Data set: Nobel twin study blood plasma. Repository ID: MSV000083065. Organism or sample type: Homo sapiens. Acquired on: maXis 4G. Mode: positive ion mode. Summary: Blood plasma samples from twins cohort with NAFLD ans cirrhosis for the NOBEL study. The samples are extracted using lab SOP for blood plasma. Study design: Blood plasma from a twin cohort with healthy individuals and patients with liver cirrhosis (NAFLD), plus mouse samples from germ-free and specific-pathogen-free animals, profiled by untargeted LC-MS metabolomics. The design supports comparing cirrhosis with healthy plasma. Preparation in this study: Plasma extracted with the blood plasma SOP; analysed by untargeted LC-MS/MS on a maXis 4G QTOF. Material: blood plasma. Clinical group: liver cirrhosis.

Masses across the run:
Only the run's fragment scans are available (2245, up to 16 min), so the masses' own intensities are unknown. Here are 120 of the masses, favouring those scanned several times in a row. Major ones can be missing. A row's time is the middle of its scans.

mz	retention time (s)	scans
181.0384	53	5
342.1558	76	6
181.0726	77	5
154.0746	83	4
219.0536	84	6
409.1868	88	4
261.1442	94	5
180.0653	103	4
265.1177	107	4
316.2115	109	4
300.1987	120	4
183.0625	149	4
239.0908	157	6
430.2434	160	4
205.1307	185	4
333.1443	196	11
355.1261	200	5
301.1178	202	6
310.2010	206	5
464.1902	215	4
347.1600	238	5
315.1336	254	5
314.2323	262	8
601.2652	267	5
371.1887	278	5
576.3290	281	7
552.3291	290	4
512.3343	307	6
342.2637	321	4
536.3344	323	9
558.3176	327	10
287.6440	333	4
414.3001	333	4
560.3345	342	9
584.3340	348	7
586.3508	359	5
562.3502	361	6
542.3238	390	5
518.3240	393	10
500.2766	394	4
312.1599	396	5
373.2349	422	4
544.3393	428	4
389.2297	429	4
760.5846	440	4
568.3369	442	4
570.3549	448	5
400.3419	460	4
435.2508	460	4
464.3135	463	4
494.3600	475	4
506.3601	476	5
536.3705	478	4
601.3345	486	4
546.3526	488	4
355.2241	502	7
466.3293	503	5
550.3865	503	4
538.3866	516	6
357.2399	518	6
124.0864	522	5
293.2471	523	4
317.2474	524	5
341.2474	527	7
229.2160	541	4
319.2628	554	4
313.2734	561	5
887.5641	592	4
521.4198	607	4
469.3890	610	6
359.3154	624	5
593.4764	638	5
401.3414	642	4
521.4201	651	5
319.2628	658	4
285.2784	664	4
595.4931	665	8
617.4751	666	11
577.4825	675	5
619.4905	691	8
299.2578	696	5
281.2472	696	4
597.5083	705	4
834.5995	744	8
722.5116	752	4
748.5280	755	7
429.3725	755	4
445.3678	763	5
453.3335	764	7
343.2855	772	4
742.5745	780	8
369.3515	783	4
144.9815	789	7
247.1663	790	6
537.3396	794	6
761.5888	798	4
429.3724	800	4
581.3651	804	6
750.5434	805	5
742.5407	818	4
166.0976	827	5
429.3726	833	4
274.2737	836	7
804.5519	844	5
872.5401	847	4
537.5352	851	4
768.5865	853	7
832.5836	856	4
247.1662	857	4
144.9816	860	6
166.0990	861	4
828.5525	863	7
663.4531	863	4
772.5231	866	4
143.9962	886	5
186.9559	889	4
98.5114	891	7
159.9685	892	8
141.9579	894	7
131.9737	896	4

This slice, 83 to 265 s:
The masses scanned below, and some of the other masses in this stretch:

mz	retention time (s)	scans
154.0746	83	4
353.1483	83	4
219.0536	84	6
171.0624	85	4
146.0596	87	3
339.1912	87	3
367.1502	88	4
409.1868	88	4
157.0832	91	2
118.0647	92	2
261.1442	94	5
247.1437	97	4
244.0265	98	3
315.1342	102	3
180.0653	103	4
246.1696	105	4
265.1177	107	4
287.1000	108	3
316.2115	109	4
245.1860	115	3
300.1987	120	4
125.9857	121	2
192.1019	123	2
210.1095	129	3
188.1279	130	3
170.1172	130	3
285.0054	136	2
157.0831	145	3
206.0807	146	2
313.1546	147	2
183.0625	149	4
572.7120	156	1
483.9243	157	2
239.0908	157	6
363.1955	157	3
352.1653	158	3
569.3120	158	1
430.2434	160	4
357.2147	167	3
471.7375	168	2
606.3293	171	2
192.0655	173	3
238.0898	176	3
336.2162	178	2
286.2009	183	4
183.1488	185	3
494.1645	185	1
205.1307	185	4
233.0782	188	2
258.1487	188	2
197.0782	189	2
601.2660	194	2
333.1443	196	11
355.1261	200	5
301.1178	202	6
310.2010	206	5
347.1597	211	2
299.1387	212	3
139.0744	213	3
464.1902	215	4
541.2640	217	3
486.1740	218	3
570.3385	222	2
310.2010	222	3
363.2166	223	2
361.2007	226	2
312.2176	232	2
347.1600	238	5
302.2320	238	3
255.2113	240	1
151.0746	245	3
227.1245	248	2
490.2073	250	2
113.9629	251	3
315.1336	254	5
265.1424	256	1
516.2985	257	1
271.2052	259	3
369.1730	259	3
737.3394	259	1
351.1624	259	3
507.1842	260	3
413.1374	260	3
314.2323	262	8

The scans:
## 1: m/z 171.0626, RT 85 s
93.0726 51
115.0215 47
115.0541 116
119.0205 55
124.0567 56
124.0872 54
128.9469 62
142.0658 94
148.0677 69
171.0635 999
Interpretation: Unassigned.

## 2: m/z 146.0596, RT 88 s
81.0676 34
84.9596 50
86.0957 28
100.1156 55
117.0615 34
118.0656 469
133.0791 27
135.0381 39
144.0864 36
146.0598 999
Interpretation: Ion formula probably C9H8NO+.
Peak assignments: 146.0598 C9H8NO+ precursor | 118.0656 C8H8N+ loss of CO

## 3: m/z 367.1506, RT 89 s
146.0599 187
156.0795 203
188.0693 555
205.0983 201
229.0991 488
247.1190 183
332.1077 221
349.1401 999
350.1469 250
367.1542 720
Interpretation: Mass differences fit H2O to 349.1401, C6H10O5 to 205.0983. Small ions: 156.0795 C11H10N+.

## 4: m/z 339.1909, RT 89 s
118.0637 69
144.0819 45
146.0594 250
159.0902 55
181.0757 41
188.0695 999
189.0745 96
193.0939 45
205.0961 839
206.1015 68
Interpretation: Ranked ion formulas (unconfirmed): C17H27N2O5+ 0.22.

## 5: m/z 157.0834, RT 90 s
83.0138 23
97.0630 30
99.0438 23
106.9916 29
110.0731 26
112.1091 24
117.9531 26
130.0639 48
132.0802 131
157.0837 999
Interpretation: Ion formula probably C6H14NaO3+. The call may need more than this one scan.

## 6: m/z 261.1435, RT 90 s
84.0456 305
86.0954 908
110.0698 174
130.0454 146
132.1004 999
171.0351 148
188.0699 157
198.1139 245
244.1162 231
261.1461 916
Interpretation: Mass differences fit NH3 to 244.1162, C5H7NO3 to 132.1004. Small ions: 86.0954 C5H12N+. Commonly read as 86.0954 (leucine or isoleucine immonium), though other structures fit.

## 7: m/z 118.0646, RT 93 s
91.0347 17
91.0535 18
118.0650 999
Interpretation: Ion formula probably C8H8N+.
Peak assignments: 118.0650 C8H8N+ precursor | 91.0535 C7H7+ loss of HCN

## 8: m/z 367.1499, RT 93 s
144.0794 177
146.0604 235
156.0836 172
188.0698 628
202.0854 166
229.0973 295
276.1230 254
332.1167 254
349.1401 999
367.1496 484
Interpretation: Composition C17H23N2O7+; not identified further.

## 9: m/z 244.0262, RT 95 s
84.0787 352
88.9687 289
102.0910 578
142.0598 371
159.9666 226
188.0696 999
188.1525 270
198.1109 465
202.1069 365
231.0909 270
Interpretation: Ion formula probably C9H10NO5S+. This scan alone may not settle the call. Some main peaks are unassigned, so the spectrum may be mixed.

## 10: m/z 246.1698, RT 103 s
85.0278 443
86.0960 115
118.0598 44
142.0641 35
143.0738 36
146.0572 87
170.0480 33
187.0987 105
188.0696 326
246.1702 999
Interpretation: Composition C12H24NO4+; not identified further.
Peak assignments: 246.1702 C12H24NO4+ precursor | 86.0960 C5H12N+ | 85.0278 C4H5O2+

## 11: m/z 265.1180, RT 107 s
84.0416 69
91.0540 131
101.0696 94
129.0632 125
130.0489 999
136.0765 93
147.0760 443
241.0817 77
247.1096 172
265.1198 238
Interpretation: C13H16N2O4, seen as [M+H]+; assigned to Phenylacetylglutamine, NC(=O)CCC(NC(=O)Cc1ccccc1)C(=O)O. Class: Carboxylic acids and derivatives.
Peak assignments: 265.1198 C13H17N2O4+ precursor | 147.0760 C5H11N2O3+ (*NC(CCC(N)=O)C(=O)O) | 130.0489 C5H8NO3+ (*C(CCC(N)=O)C(=O)O) | 101.0696 C4H9N2O+ | 91.0540 C7H7+ benzyl/tropylium
Ranked candidates for C13H16N2O4 [M+H]+: 0.91 Phenylacetylglutamine, NC(=O)CCC(NC(=O)Cc1ccccc1)C(=O)O | 0.09 not listed

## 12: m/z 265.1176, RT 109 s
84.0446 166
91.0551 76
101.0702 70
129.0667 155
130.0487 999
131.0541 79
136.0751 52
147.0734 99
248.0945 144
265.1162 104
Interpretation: [M+H]+, C13H16N2O4, C(C(O)=NC(CCC(=N)O)C(=O)O)c1ccccc1, Phenylacetylglutamine [level 2].
Peak assignments: 265.1162 C13H17N2O4+ precursor | 136.0751 C8H10NO+ (*N=C(O)Cc1ccccc1) | 130.0487 C5H8NO3+ (*C(CCC(=N)O)C(=O)O) | 101.0702 C4H9N2O+ | 84.0446 C4H6NO+

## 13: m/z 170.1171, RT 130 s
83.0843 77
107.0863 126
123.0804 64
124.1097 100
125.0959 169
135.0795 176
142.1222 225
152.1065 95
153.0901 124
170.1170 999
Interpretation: Composition C9H16NO2+; not identified further.
Peak assignments: 170.1170 C9H16NO2+ precursor | 153.0901 C9H13O2+ loss of NH3 | 152.1065 C9H14NO+ loss of H2O | 142.1222 C8H16NO+ loss of CO | 135.0795 C9H11O+ loss of H2O + NH3 | 125.0959 C8H13O+ loss of CH3NO | 123.0804 C8H11O+ loss of CH5NO | 83.0843 C6H11+ loss of C3H5NO2

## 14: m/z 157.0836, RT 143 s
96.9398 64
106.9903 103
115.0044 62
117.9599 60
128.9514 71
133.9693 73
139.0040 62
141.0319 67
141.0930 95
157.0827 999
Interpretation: Unknown.

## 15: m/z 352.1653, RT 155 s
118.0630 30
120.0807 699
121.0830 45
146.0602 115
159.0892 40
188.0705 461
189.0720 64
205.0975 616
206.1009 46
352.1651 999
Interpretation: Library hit: H-phe-trp-oh; C20H21N3O3; [M+H]+; NC(Cc1ccccc1)C(=O)NC(Cc1c[nH]c2ccccc12)C(=O)O. Class: Carboxylic acids and derivatives.
Peak assignments: 352.1651 C20H22N3O3+ precursor | 188.0705 C11H10NO2+ (*C(Cc1c[nH]c2ccccc12)C(=O)O) | 146.0602 C9H8NO+ | 120.0807 C8H10N+ phenylalanine immonium

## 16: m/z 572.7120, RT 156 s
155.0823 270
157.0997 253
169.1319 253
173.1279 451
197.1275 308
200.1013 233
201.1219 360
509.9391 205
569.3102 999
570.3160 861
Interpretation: Small ions: 173.1279 C8H17N2O2+.

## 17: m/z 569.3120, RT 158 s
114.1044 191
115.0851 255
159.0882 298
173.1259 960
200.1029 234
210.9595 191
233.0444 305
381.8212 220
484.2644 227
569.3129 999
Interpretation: Ion formula probably C24H50NaO13+. Another ion of the same compound would help confirm this. Some main peaks are unassigned, so the spectrum may be mixed.

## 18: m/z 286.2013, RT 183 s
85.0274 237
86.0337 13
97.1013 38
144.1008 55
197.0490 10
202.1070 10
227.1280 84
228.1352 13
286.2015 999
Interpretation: CAR 8:1, C15H27NO4, [M+H]+; acylcarnitine by its class-specific fragments.
Peak assignments: 286.2015 C15H28NO4+ precursor | 202.1070 C9H16NO4+ loss of C6H12 | 144.1008 C7H14NO2+ | 97.1013 C7H13+ | 85.0274 C4H5O2+

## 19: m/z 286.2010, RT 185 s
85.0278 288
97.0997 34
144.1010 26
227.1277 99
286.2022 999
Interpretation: C15H27NO4, seen as [M+H]+: CAR 8:1. Class: acylcarnitine.
Peak assignments: 286.2022 C15H28NO4+ precursor | 227.1277 C12H19O4+ loss of C3H9N | 144.1010 C7H14NO2+ | 85.0278 C4H5O2+

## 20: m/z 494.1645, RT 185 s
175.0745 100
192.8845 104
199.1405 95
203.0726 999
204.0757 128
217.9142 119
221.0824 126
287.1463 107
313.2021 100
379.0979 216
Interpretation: Ion formula probably C23H28NO11+.
Peak assignments: 221.0824 C15H11NO+• | 203.0726 C15H9N+• | 175.0745 C11H11O2+

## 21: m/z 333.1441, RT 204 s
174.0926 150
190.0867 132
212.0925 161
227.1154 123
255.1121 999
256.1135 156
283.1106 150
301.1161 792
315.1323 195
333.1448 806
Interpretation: C17H21N2O5+; most likely C17H20N2O5 as [M+H]+. No structure assigned.
Peak assignments: 333.1448 C17H21N2O5+ precursor | 315.1323 C17H19N2O4+ loss of H2O | 301.1161 C16H17N2O4+ loss of CH4O | 255.1121 C15H15N2O2+ loss of C2H6O3 | 212.0925 C13H12N2O+•

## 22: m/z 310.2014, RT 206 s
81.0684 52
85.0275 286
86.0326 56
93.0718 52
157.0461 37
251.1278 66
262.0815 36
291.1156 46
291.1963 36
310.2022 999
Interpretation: acylcarnitine; CAR 10:3; C17H27NO4; [M+H]+. The chain is known only by its carbons and double bonds.
Peak assignments: 310.2022 C17H28NO4+ precursor | 251.1278 C14H19O4+ loss of C3H9N | 85.0275 C4H5O2+

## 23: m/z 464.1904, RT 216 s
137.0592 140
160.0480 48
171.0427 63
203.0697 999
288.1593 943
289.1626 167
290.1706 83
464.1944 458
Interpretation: C23H30NO9+; most likely C23H29NO9 as [M+H]+. No structure assigned. Class: Organooxygen compounds.
Peak assignments: 464.1944 C23H30NO9+ precursor | 288.1593 C17H22NO3+ | 203.0697 C12H11O3+ | 171.0427 C11H7O2+ | 137.0592 C8H9O2+
Ranked candidates for C23H29NO9 [M+H]+: 0.21 COc1cc(C=CC=CC(=O)N2CCCCC2)ccc1OC1OC(C(=O)O)C(O)C(O)C1O (in silico) | 0.03 COc1ccc(C=CC=CC(=O)N2CCCCC2)cc1OC1OC(C(=O)O)C(O)C(O)C1O (in silico) | 0.76 not listed

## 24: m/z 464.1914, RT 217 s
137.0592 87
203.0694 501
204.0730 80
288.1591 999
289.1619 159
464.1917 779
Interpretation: C23H30NO9+; most likely C23H29NO9 as [M+H]+. No structure assigned. Class: Organooxygen compounds.
Peak assignments: 464.1917 C23H30NO9+ precursor | 288.1591 C17H22NO3+ | 203.0694 C12H11O3+ | 137.0592 C8H9O2+
Ranked candidates for C23H29NO9 [M+H]+: 0.21 COc1cc(C=CC=CC(=O)N2CCCCC2)ccc1OC1OC(C(=O)O)C(O)C(O)C1O (in silico) | 0.03 COc1ccc(C=CC=CC(=O)N2CCCCC2)cc1OC1OC(C(=O)O)C(O)C(O)C1O (in silico) | 0.76 not listed

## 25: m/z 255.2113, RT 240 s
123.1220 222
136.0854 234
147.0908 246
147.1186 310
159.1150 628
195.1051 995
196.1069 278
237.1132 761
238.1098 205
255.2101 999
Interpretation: Ion formula probably C19H27+. May be an in-source fragment. Some main peaks are unassigned, so the spectrum may be mixed.

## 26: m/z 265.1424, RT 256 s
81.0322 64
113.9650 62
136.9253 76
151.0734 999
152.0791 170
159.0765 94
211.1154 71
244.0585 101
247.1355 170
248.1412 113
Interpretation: Composition C15H21O4+; not identified further. This scan alone may not settle the call. Some main peaks are unassigned, so the spectrum may be mixed.

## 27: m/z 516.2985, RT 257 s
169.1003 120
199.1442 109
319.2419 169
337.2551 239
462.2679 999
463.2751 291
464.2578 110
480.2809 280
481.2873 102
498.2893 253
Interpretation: C26H46NO7S+; most likely C26H45NO7S as [M+H]+. No structure assigned.

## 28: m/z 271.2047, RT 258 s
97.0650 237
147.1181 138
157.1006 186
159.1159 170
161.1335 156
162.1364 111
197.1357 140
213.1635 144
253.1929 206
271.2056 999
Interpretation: Composition C19H27O+; not identified further. This scan alone may not settle the call.

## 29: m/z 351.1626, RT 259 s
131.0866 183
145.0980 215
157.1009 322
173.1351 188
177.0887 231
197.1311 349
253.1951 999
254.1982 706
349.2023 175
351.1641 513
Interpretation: Small ions: 157.1009 C12H13+.

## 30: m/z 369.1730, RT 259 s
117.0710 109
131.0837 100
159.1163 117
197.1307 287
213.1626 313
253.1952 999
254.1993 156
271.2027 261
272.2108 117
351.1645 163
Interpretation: [M+H]+, C19H28O5S, CC12CCC3C(CC=C4CC(OS(=O)(=O)O)CCC43C)C1CCC2=O, dehydroepiandrosterone sulfate [level 2].
Peak assignments: 213.1626 C16H21+ | 197.1307 C15H17+ | 159.1163 C12H15+

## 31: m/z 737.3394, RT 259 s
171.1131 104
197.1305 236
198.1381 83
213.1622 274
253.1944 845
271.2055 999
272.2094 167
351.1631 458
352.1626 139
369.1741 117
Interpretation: Appears at about the same time as scan 30, and together they fit one molecule, C19H28O5S, as [M+H]+ there and [2M+H]+ here. That would make the ion C38H57O10S2+.
Peak assignments: 271.2055 C19H27O+ | 253.1944 C19H25+ | 213.1622 C16H21+

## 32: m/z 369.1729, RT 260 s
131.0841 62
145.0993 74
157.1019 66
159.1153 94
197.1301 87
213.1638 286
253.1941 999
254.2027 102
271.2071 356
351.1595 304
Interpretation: Composition C19H29O5S+; not identified further. This scan alone may not settle the call. Some main peaks are unassigned, so the spectrum may be mixed.

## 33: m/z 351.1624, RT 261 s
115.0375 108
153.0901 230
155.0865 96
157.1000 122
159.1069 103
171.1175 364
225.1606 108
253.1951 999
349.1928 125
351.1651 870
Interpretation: Comes out with scan 30, and the two masses fit one molecule, C19H28O5S, as [M+H]+ there and [M+H-H2O]+ here. From this scan alone: Small ions: 157.1000 C12H13+.

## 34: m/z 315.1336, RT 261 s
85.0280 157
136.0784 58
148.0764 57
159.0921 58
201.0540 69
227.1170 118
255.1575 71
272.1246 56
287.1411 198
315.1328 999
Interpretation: Ion formula probably C17H19N2O4+.

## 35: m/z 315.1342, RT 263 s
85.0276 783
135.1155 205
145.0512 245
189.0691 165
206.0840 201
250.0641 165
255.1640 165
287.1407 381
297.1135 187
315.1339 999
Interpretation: Composition C17H19N2O4+; not identified further. This scan alone may not settle the call.

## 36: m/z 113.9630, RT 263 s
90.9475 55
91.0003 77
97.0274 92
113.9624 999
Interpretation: Likely inorganic or metal-containing ion. This scan alone may not settle the call.

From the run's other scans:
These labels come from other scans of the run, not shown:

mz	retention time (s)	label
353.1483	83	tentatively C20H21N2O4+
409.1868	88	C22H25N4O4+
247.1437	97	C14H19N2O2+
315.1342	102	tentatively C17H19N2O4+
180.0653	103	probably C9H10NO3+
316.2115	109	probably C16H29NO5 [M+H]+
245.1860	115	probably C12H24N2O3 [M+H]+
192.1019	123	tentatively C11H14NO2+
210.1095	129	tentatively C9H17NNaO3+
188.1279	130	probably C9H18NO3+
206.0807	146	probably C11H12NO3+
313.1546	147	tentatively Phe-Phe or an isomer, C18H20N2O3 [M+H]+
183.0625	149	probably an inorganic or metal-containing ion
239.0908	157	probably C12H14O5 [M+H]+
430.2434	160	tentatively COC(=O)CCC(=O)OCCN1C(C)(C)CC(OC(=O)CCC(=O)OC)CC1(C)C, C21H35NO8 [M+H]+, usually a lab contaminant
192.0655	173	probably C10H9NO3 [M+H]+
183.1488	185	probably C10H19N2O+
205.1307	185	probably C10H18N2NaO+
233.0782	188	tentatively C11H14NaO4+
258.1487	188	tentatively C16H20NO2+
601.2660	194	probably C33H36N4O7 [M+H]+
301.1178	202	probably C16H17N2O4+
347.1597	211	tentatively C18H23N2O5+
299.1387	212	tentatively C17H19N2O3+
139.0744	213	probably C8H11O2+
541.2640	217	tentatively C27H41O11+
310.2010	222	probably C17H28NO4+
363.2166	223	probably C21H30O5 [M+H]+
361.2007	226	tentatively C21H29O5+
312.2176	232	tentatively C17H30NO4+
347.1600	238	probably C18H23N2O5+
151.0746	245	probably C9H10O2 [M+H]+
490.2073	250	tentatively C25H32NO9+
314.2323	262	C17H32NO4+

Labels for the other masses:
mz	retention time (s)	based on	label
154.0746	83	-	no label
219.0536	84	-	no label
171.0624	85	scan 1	no label
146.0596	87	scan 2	tentatively C9H8NO+
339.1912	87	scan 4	no label
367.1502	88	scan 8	probably C17H23N2O7+
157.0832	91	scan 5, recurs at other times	tentatively C6H14NaO3+ (perhaps background, or a peak's tail)
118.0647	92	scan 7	tentatively C8H8N+
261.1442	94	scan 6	no label
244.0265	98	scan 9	tentatively C9H10NO5S+ (the spectrum may be mixed)
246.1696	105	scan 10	C12H24NO4+
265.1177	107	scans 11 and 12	Phenylacetylglutamine, C13H16N2O4 [M+H]+
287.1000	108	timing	probably [M+Na]+ of the molecule that gives 265.1177 (Phenylacetylglutamine)
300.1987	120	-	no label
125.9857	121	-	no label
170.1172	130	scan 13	C9H16NO2+
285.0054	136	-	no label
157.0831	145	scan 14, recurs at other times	no label (perhaps background, or a peak's tail)
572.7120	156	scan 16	no label
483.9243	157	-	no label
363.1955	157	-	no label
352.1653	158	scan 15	putatively H-phe-trp-oh, C20H21N3O3 [M+H]+
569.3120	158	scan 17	tentatively C24H50NaO13+ (the spectrum may be mixed)
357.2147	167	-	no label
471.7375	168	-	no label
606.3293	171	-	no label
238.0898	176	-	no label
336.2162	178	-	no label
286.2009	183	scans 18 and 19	CAR 8:1, C15H27NO4 [M+H]+
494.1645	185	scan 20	tentatively C23H28NO11+
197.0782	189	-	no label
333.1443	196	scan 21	probably C17H20N2O5 [M+H]+
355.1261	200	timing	probably [M+Na]+ of the molecule that gives 333.1443 (C17H20N2O5)
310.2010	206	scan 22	CAR 10:3, C17H27NO4 [M+H]+
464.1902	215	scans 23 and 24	probably C23H29NO9 [M+H]+
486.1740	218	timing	probably [M+Na]+ of the molecule that gives 464.1902 (C23H29NO9)
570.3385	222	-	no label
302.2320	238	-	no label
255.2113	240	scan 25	tentatively C19H27+ (the spectrum may be mixed)
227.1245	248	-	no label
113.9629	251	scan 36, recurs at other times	probably an inorganic or metal-containing ion (perhaps background, or a peak's tail)
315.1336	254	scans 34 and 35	tentatively C17H19N2O4+
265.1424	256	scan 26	probably C15H21O4+ (the spectrum may be mixed)
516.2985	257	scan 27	probably C26H45NO7S [M+H]+
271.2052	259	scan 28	probably C19H27O+
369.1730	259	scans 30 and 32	putatively dehydroepiandrosterone sulfate, C19H28O5S [M+H]+
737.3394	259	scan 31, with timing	probably [2M+H]+ of the molecule that gives 369.1730 (putatively dehydroepiandrosterone sulfate)
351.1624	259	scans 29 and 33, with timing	probably [M+H-H2O]+ of the molecule that gives 369.1730 (putatively dehydroepiandrosterone sulfate)
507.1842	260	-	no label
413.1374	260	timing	probably [M+2Na-H]+ of the molecule that gives 369.1730 (putatively dehydroepiandrosterone sulfate)

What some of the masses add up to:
- At 107 s, 2 masses probably come from one molecule, Phenylacetylglutamine (C13H16N2O4): 265.1177 [M+H]+ and 287.1000 [M+Na]+.
- At 196 s, 2 masses probably come from one molecule, C17H20N2O5: 333.1443 [M+H]+ and 355.1261 [M+Na]+.
- At 215 s, 2 masses probably come from one molecule, C23H29NO9: 464.1902 [M+H]+ and 486.1740 [M+Na]+.
- At 259 s, 4 masses probably come from one molecule, putatively dehydroepiandrosterone sulfate (C19H28O5S): 369.1730 [M+H]+, 351.1624 [M+H-H2O]+, 413.1374 [M+2Na-H]+ and 737.3394 [2M+H]+.